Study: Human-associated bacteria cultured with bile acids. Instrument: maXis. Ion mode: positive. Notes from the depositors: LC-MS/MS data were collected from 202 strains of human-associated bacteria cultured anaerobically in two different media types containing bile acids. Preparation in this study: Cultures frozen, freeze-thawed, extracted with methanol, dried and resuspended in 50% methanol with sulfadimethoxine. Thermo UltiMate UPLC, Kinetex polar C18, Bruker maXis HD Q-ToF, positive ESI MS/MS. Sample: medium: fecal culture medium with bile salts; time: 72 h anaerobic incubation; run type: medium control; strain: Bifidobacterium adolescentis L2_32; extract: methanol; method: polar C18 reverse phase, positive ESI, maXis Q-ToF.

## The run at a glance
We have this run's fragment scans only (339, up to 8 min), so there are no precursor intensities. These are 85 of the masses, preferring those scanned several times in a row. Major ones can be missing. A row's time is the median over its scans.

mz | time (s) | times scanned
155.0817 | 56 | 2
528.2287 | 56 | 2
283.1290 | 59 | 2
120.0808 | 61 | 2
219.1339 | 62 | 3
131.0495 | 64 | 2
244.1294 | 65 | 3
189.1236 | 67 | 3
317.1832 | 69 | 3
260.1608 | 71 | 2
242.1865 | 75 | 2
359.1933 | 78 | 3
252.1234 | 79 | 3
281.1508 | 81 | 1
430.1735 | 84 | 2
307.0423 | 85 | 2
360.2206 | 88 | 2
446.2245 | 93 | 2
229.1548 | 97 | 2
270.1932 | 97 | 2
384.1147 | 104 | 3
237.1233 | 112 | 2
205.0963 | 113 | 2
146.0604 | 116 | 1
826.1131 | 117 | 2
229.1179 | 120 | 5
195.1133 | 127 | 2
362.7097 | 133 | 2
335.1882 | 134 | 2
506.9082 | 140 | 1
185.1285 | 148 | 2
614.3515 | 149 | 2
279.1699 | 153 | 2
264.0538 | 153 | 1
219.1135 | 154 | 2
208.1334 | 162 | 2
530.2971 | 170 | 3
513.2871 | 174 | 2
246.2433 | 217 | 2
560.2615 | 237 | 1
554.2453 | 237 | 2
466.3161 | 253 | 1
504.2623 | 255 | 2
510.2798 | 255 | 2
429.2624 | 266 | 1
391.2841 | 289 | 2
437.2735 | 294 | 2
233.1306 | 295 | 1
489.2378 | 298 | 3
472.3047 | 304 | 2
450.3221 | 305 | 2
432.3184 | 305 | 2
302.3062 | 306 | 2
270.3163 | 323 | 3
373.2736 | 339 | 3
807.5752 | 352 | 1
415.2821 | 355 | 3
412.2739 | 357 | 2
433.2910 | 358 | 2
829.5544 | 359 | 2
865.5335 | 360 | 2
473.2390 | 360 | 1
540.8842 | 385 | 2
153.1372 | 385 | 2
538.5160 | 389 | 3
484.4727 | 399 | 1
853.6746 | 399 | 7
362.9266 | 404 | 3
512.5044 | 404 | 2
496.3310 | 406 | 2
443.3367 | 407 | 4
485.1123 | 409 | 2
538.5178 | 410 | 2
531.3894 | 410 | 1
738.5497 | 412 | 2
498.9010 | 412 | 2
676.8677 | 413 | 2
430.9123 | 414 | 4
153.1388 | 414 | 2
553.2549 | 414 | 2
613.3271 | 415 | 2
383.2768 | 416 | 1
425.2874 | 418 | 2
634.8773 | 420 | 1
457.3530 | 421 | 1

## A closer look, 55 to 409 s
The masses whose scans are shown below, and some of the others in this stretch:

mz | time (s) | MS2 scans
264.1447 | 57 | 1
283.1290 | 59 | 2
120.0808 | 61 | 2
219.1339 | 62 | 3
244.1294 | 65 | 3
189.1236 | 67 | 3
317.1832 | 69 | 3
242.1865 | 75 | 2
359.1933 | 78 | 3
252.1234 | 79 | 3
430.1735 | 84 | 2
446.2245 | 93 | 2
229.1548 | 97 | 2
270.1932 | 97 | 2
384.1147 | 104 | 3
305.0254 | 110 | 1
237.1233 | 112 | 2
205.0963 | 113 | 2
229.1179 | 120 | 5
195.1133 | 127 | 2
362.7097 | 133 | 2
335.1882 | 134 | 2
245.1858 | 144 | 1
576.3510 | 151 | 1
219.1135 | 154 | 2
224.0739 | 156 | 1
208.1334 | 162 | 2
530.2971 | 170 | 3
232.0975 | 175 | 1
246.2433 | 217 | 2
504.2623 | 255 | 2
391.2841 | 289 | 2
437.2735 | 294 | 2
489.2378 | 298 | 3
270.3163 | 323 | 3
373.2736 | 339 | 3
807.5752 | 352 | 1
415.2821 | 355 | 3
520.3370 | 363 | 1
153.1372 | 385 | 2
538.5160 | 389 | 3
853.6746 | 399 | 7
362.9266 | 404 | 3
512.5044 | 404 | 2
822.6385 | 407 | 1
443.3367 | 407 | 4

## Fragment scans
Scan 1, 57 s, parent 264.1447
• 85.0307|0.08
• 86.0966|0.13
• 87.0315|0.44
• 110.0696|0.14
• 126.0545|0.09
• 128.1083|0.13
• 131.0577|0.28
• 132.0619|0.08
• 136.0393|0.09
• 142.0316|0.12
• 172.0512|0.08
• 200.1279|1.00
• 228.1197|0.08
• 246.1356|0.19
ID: Ion C11H22NO6+, likely [M+H]+ of C11H21NO6; structure open. Class: Carboxylic acids and derivatives.
Ranked candidates for C11H21NO6 [M+H]+:
- 0.19 CC(C)CC(NCC(=O)C(O)C(O)CO)C(=O)O
- 0.16 CC(C)CC(NCC1(O)OCC(O)C1O)C(=O)O (in silico)
- 0.65 none of these
Annotated peaks:
- 200.1279 = C10H18NO3+
- 136.0393 = C7H6NO2+
- 126.0545 = C6H8NO2+
- 86.0966 = C5H12N+

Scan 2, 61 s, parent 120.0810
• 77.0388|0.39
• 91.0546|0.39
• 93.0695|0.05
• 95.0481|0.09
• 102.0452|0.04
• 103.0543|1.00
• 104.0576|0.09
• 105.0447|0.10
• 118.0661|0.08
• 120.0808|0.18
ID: Composition C8H10N+; not identified further.
Annotated peaks:
- 120.0808 = C8H10N+ (precursor)
- 103.0543 = C8H7+
- 93.0695 = C7H9+
- 91.0546 = C7H7+
- 77.0388 = C6H5+

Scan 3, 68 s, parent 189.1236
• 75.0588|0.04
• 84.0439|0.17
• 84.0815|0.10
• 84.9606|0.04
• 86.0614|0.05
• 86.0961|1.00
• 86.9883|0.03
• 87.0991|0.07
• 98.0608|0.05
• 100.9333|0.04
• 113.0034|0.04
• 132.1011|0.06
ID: Ion C8H17N2O3+, likely [M+H]+ of C8H16N2O3; structure open. Class: Carboxylic acids and derivatives.
Annotated peaks:
- 132.1011 = C6H14NO2+
- 98.0608 = C5H8NO+
- 86.0961 = C5H12N+
- 84.0815 = C5H10N+
- 84.0439 = C4H6NO+

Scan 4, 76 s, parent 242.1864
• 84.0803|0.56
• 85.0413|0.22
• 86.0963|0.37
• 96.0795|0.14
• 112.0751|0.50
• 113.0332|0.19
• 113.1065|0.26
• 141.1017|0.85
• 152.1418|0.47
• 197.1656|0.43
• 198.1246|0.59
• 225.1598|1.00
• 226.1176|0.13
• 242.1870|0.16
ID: Ion C12H24N3O2+, likely [M+H]+ of C12H23N3O2; structure open. Class: Carboxylic acids and derivatives.
Ranked candidates for C12H23N3O2 [M+H]+:
- 0.27 3-(4-aminobutyl)-6-(2-methylpropyl)piperazine-2,5-dione, CC(C)CC1NC(=O)C(CCCCN)NC1=O
- 0.08 3-(4-aminobutyl)-6-[(2S)-butan-2-yl]piperazine-2,5-dione, CCC(C)C1NC(=O)C(CCCCN)NC1=O (in silico)
- 0.65 none of these
Annotated peaks:
- 242.1870 = C12H24N3O2+ (precursor)
- 225.1598 = C12H21N2O2+
- 198.1246 = C9H16N3O2+
- 197.1656 = C11H21N2O+
- 141.1017 = C7H13N2O+
- 113.1065 = C6H13N2+
- 112.0751 = C6H10NO+
- 86.0963 = C5H12N+
- 84.0803 = C5H10N+

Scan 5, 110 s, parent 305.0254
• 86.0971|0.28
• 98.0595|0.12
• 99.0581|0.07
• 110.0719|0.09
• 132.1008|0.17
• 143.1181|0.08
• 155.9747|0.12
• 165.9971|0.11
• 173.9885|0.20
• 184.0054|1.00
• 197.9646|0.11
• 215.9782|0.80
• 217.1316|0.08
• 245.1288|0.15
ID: Ion C10H13N2O5S2+, likely [M+H]+ of C10H12N2O5S2; structure open. Class: Carboxylic acids and derivatives.
Ranked candidates for C10H12N2O5S2 [M+H]+:
- 0.22 NC(CSCCC(=O)c1nc(C(=O)O)cs1)C(=O)O (in silico)
- 0.78 none of these
Annotated peaks:
- 215.9782 = C7H6NO3S2+
- 184.0054 = C7H6NO3S+
- 173.9885 = C2H8NO4S2+
- 98.0595 = C5H8NO+

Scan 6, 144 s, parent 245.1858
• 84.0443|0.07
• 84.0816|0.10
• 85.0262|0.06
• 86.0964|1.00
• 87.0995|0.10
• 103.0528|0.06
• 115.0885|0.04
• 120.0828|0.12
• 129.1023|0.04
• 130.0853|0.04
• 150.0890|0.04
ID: Ion C12H25N2O3+, likely [M+H]+ of C12H24N2O3; structure open. Class: Carboxylic acids and derivatives.
Ranked candidates for C12H24N2O3 [M+H]+:
- 0.07 Leucylleucine, CC(C)CC(N)C(=O)NC(CC(C)C)C(=O)O
- 0.03 H-Leu-Ile-OH, CCC(C)C(NC(=O)C(N)CC(C)C)C(=O)O
- 0.90 none of these
Annotated peaks:
- 130.0853 = C6H12NO2+
- 86.0964 = C5H12N+
- 84.0816 = C5H10N+
- 84.0443 = C4H6NO+

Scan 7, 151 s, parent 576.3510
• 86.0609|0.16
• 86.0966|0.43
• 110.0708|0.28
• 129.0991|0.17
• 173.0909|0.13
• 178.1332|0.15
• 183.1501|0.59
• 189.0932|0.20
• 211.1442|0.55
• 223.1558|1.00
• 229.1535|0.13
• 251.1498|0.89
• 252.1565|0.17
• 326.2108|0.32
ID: Ion C28H46N7O6+, likely [M+H]+ of C28H45N7O6; structure open. Class: Polypeptides.
Annotated peaks:
- 326.2108 = C21H28NO2+
- 223.1558 = C11H19N4O+
- 211.1442 = C11H19N2O2+
- 183.1501 = C10H19N2O+
- 178.1332 = C10H16N3+
- 110.0708 = C5H8N3+
- 86.0966 = C5H12N+
- 86.0609 = C4H8NO+

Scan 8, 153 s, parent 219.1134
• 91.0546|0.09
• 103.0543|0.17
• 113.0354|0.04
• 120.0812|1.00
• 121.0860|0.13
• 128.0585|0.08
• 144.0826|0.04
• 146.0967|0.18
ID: Ion C12H15N2O2+, likely [M+H]+ of C12H14N2O2; structure open. Class: Carboxylic acids and derivatives.
Ranked candidates for C12H14N2O2 [M+H]+:
- 0.45 Cyclo(L-Phe-Ala), CC1NC(=O)C(Cc2ccccc2)NC1=O
- 0.55 none of these
Annotated peaks:
- 146.0967 = C10H12N+
- 120.0812 = C8H10N+
- 103.0543 = C8H7+
- 91.0546 = C7H7+

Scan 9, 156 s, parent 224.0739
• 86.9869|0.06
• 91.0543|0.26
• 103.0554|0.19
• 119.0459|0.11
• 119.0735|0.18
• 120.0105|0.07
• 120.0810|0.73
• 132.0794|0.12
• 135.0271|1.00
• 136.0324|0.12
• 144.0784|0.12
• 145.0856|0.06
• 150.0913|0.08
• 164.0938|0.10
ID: Ion C11H14NO2S+, likely [M+H]+ of C11H13NO2S; structure open. Class: Carboxylic acids and derivatives.
Ranked candidates for C11H13NO2S [M+H]+:
- 0.48 2-benzyl-1,3-thiazolidine-4-carboxylic acid, O=C(O)C1CSC(Cc2ccccc2)N1
- 0.04 O=C(O)C(CS)N=CCc1ccccc1 (in silico)
- 0.48 none of these
Annotated peaks:
- 150.0913 = C9H12NO+
- 135.0271 = C8H7S+
- 120.0810 = C8H10N+
- 120.0105 = C3H6NO2S+
- 119.0735 = C8H9N+•
- 91.0543 = C7H7+

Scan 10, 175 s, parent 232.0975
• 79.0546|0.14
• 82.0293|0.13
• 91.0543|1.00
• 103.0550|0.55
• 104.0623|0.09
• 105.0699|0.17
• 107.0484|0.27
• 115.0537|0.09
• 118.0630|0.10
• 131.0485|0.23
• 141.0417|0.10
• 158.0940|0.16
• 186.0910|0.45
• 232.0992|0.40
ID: Ion C13H14NO3+, likely [M+H]+ of C13H13NO3; structure open.
Ranked candidates for C13H13NO3 [M+H]+:
- 0.06 6-[(1S)-1-amino-2-phenylethyl]-4-hydroxypyran-2-one, NC(Cc1ccccc1)c1cc(O)cc(=O)o1
- 0.05 2-(hydroxymethyl)-5-phenylmethoxy-1H-pyridin-4-one, O=c1cc(CO)[nH]cc1OCc1ccccc1
- 0.89 none of these
Annotated peaks:
- 232.0992 = C13H14NO3+ (precursor)
- 186.0910 = C12H12NO+
- 131.0485 = C9H7O+
- 115.0537 = C9H7+
- 107.0484 = C7H7O+
- 105.0699 = C8H9+
- 103.0550 = C8H7+
- 91.0543 = C7H7+
- 82.0293 = C4H4NO+
- 79.0546 = C6H7+

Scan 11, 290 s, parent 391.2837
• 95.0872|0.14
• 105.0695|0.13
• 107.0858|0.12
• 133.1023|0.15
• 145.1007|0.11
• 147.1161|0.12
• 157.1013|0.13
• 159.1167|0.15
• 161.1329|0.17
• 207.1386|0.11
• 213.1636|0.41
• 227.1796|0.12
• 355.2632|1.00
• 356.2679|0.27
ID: C24H40O5, seen as [M+H-H2O]+. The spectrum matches cholic acid, CC12C(O)CC3C(C(O)CC4CC(O)CCC43C)C1CCC2C(C)CCC(=O)O (MSI level 2). Could also be CC(CCC(=O)O)C1CCC2(O)C3C(O)CC4CC(O)CCC4(C)C3CCC12C. Belongs to Steroids and steroid derivatives.
Annotated peaks:
- 355.2632 = C24H35O2+
- 227.1796 = C17H23+
- 213.1636 = C16H21+
- 207.1386 = C13H19O2+
- 161.1329 = C12H17+
- 159.1167 = C12H15+
- 157.1013 = C12H13+
- 147.1161 = C11H15+
- 145.1007 = C11H13+
- 107.0858 = C8H11+
- 105.0695 = C8H9+

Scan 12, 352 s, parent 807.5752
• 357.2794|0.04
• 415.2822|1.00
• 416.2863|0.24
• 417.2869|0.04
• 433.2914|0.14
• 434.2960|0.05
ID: Composition C48H80NaO8+; not identified further. Class: Steroids and steroid derivatives.
Annotated peaks:
- 357.2794 = C24H37O2+

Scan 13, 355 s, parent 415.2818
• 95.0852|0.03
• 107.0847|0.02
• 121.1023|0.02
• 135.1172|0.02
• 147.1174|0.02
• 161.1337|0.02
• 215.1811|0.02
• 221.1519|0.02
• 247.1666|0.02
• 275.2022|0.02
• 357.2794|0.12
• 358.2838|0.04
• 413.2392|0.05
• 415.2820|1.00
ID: [M+Na]+ of C24H40O4: ChenoDeoxyCholic acid, CC(CCC(=O)O)C1CCC2C3C(O)CC4CC(O)CCC4(C)C3CCC12C, or an isomer much like it. Class: Steroids and steroid derivatives.
Annotated peaks:
- 415.2820 = C24H40NaO4+ (precursor)
- 357.2794 = C24H37O2+
- 247.1666 = C14H24NaO2+
- 221.1519 = C12H22NaO2+
- 147.1174 = C11H15+
- 135.1172 = C10H15+
- 107.0847 = C8H11+
- 95.0852 = C7H11+

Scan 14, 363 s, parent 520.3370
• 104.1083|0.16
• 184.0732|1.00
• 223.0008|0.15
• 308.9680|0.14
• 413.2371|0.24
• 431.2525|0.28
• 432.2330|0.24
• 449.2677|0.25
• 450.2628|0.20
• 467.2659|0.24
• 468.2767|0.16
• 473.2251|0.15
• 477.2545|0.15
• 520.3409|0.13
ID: Lipid: LPC 18:2 (C26H50NO7P, [M+H]+).
Annotated peaks:
- 520.3409 = C26H51NO7P+ (precursor)
- 450.2628 = C21H41NO7P+
- 449.2677 = C22H42O7P+
- 223.0008 = C6H8O7P+
- 184.0732 = C5H15NO4P+

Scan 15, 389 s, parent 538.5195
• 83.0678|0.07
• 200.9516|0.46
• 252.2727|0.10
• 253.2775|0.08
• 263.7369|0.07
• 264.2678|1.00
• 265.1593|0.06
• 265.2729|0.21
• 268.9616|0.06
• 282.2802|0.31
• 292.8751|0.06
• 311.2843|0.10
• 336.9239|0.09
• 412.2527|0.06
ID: ceramide; Cer 18:1;O2/16:0; C34H67NO3; [M+H]+.
Annotated peaks:
- 282.2802 = C18H36NO+
- 264.2678 = C18H34N+

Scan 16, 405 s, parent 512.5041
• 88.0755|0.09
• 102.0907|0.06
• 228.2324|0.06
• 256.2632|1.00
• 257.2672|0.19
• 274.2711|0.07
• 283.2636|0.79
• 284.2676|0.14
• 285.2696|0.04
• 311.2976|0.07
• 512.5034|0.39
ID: Composition C32H66NO3+; not identified further.
Annotated peaks:
- 512.5034 = C32H66NO3+ (precursor)
- 283.2636 = C18H35O2+
- 256.2632 = C16H34NO+
- 228.2324 = C14H30NO+
- 102.0907 = C5H12NO+
- 88.0755 = C4H10NO+

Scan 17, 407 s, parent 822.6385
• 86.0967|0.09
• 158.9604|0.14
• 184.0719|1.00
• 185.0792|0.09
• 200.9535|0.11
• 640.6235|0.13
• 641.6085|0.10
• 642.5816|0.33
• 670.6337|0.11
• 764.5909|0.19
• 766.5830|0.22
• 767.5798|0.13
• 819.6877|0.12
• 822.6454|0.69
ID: Level 3: PC O-40:5 | C48H88NO7P | [M+H]+.
Annotated peaks:
- 822.6454 = C48H89NO7P+ (precursor)
- 767.5798 = C44H82NO7P+•
- 766.5830 = C45H83O7P+•
- 764.5909 = C45H83NO6P+
- 642.5816 = C42H76NO3+
- 640.6235 = C40H82NO4+
- 86.0967 = C5H12N+

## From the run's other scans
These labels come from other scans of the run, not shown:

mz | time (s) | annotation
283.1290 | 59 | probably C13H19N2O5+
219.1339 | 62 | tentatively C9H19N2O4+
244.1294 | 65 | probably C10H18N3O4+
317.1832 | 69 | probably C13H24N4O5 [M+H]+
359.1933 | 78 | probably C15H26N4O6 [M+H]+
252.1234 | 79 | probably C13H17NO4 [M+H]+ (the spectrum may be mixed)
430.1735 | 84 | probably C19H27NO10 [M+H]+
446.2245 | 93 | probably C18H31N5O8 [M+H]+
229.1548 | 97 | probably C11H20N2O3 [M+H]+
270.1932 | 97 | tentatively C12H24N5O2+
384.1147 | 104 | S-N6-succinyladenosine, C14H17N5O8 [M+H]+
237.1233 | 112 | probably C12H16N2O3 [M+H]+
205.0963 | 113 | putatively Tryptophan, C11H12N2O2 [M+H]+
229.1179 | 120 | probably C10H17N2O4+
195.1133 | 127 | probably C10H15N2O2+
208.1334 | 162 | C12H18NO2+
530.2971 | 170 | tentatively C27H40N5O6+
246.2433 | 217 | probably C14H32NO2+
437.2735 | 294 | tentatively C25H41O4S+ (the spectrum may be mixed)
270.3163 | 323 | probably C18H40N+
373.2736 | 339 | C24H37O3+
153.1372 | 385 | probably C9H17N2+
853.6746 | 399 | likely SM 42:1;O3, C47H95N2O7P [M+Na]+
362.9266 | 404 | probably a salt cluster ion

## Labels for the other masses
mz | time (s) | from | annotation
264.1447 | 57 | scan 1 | probably C11H21NO6 [M+H]+
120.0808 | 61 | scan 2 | C8H10N+
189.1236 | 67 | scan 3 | probably C8H16N2O3 [M+H]+
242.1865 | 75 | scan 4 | probably C12H23N3O2 [M+H]+
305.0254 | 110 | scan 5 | probably C10H12N2O5S2 [M+H]+
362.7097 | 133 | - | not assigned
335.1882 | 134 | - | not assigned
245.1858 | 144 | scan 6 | probably C12H24N2O3 [M+H]+
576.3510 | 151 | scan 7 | probably C28H45N7O6 [M+H]+
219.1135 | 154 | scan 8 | probably C12H14N2O2 [M+H]+
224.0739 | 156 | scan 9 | probably C11H13NO2S [M+H]+
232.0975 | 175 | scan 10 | probably C13H13NO3 [M+H]+
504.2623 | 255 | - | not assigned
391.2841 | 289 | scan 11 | putatively cholic acid or an isomer, C24H40O5 [M+H-H2O]+
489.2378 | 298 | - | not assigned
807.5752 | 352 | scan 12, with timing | probably [2M+Na]+ of the molecule that gives 415.2821 (ChenoDeoxyCholic acid or an isomer)
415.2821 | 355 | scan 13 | ChenoDeoxyCholic acid or an isomer, C24H40O4 [M+Na]+
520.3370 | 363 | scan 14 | LPC 18:2, C26H50NO7P [M+H]+
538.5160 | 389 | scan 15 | Cer 18:1;O2/16:0, C34H67NO3 [M+H]+
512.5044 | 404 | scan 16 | C32H66NO3+
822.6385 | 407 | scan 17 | PC O-40:5, C48H88NO7P [M+H]+
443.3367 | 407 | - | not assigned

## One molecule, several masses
- At 355 s, 2 masses probably come from one molecule, ChenoDeoxyCholic acid or an isomer (C24H40O4): 415.2821 [M+Na]+ and 807.5752 [2M+Na]+.